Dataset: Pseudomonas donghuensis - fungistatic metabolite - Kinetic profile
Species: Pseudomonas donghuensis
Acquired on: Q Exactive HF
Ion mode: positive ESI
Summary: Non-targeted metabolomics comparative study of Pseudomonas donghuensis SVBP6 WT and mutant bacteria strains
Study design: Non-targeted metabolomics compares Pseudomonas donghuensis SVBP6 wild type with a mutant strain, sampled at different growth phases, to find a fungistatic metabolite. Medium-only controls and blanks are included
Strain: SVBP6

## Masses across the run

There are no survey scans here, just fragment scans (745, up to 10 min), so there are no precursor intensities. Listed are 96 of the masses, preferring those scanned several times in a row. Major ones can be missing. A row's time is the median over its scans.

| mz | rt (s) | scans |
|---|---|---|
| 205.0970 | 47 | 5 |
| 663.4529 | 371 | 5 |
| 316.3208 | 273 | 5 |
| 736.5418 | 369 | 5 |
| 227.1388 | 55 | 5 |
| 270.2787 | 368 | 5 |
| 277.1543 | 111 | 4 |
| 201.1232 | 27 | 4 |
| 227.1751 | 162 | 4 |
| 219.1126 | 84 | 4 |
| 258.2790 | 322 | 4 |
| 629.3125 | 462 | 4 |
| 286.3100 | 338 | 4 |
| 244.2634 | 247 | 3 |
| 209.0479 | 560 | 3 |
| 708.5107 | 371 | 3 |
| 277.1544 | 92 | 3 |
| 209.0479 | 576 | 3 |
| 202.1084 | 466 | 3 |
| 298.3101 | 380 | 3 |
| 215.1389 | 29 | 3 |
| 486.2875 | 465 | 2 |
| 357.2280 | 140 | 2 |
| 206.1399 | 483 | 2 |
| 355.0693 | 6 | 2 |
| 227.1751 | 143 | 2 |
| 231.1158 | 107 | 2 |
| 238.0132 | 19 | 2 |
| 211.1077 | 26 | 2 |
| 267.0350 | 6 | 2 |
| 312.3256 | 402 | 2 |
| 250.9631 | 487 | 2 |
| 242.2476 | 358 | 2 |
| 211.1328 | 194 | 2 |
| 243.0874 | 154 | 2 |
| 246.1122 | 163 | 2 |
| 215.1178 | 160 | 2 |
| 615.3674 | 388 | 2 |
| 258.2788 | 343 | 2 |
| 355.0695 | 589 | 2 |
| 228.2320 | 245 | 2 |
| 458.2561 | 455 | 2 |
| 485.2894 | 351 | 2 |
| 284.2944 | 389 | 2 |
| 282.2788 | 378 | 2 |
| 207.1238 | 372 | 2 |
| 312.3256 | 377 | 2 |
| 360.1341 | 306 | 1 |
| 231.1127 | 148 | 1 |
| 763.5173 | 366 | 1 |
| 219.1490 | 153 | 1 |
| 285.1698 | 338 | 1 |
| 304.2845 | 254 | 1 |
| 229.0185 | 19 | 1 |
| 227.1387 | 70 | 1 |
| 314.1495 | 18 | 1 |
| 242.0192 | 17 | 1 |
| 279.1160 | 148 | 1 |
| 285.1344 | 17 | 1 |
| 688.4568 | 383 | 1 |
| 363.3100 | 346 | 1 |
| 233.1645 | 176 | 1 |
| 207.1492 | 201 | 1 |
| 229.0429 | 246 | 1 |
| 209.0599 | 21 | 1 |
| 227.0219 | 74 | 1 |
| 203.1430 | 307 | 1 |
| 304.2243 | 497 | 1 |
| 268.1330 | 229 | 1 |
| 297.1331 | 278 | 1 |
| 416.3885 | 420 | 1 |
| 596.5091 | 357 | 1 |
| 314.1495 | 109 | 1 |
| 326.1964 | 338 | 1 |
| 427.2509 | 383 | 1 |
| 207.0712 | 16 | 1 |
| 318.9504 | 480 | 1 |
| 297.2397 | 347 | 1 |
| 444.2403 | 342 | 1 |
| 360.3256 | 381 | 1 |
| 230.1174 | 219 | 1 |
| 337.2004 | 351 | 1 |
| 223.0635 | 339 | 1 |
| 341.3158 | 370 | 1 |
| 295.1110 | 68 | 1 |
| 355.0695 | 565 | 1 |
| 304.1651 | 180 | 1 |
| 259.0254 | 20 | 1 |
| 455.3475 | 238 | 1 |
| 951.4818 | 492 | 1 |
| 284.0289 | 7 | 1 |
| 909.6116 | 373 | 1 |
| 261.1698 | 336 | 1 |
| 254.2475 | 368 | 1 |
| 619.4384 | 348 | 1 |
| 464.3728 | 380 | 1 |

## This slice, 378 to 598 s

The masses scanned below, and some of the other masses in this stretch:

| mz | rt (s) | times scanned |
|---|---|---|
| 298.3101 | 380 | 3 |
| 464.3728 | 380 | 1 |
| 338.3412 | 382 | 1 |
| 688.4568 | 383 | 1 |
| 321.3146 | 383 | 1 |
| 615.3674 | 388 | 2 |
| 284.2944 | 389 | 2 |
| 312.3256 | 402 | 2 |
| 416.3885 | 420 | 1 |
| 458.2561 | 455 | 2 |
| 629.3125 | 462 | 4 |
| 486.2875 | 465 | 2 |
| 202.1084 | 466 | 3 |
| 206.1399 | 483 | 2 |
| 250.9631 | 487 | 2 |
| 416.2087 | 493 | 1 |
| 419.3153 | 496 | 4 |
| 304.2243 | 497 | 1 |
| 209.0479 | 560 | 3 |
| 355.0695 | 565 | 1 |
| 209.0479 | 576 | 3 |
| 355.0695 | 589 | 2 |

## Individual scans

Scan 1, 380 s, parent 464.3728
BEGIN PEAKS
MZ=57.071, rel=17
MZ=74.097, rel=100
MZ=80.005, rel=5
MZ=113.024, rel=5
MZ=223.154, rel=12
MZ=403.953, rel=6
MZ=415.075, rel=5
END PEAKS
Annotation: Best ion formula, uncertain: C28H50NO4+. (p = 0.86).
Annotated peaks:
- 57.071 = C4H9+
- 74.097 = C4H12N+
- 113.024 = C5H5O3+

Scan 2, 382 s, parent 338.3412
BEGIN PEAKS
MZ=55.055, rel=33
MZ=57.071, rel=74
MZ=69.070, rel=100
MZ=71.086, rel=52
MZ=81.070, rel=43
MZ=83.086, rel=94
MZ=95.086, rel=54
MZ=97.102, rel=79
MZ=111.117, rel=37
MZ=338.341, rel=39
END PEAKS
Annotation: Likely formula C22H43NO ([M+H]+, ion C22H44NO+). (p = 0.94).
Annotated peaks:
- 55.055 = C4H7+
- 57.071 = C4H9+
- 69.070 = C5H9+
- 71.086 = C5H11+
- 81.070 = C6H9+
- 83.086 = C6H11+
- 95.086 = C7H11+
- 97.102 = C7H13+
- 111.117 = C8H15+
- 338.341 = C22H44NO+ (precursor)

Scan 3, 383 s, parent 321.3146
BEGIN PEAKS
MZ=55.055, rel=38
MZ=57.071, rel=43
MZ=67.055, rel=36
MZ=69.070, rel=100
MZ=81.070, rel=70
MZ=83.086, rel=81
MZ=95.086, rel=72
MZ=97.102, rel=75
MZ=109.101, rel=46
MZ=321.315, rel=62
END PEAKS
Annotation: Elutes with scan 2, and together they fit one molecule, C22H43NO, as [M+H]+ there and [M+H-NH3]+ here. So this ion is probably C22H41O+.
Annotated peaks:
- 55.055 = C4H7+
- 57.071 = C4H9+
- 67.055 = C5H7+
- 69.070 = C5H9+
- 81.070 = C6H9+
- 83.086 = C6H11+
- 95.086 = C7H11+
- 97.102 = C7H13+
- 109.101 = C8H13+
- 321.315 = C22H41O+ (precursor)

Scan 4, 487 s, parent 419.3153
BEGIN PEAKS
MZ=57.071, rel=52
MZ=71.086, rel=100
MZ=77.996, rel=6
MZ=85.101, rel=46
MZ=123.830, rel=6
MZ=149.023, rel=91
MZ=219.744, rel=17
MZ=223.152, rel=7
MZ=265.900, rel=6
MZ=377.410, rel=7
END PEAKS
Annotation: Likely formula C26H42O4 ([M+H]+, ion C26H43O4+). (p = 0.96).
Annotated peaks:
- 57.071 = C4H9+
- 71.086 = C5H11+
- 85.101 = C6H13+
- 149.023 = C8H5O3+

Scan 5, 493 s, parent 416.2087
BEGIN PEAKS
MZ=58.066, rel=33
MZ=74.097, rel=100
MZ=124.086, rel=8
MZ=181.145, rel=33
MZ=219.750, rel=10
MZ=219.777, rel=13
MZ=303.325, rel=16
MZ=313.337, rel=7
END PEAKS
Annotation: By mass alone: 74.097 C4H12N+, 58.066 C3H8N+.

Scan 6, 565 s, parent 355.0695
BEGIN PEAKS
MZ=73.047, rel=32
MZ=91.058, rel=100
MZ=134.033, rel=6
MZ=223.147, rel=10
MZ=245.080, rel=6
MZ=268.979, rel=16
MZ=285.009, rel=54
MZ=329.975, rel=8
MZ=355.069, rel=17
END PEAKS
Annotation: Likely siloxane background ion. (p = 0.95)

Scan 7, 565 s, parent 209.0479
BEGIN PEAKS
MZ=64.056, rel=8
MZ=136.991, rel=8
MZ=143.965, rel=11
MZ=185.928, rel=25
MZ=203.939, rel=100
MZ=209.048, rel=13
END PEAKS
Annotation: Likely inorganic or metal-containing ion. This scan alone may not settle the call. (p = 0.78)

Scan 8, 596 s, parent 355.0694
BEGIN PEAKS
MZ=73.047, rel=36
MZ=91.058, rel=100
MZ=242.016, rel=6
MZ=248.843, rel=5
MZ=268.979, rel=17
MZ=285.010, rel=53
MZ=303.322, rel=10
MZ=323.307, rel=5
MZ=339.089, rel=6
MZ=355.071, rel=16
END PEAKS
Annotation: Likely siloxane background ion. (p = 0.95)

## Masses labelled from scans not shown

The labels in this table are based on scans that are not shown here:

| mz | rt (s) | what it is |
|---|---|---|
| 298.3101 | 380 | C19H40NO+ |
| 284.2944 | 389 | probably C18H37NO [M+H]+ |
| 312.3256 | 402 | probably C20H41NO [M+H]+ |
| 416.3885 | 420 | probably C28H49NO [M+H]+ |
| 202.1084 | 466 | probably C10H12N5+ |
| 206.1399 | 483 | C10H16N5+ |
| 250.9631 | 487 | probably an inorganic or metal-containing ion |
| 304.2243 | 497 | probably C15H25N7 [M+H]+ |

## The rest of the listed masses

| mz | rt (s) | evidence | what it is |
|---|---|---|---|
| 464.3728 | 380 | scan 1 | tentatively C28H50NO4+ |
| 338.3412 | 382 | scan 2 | probably C22H43NO [M+H]+ |
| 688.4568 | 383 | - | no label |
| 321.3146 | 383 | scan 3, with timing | probably [M+H-NH3]+ of the molecule that gives 338.3412 (C22H43NO) |
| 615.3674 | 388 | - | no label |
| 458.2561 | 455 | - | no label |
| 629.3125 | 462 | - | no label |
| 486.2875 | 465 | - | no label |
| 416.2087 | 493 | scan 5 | no label |
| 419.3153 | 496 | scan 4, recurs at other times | probably C26H42O4 [M+H]+ (perhaps background, or a peak's tail) |
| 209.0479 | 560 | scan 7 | probably an inorganic or metal-containing ion |
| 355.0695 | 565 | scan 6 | probably a siloxane background ion |
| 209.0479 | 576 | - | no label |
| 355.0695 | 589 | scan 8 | probably a siloxane background ion |

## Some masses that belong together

- At 382 s, 2 masses probably come from one molecule, C22H43NO: 338.3412 [M+H]+ and 321.3146 [M+H-NH3]+.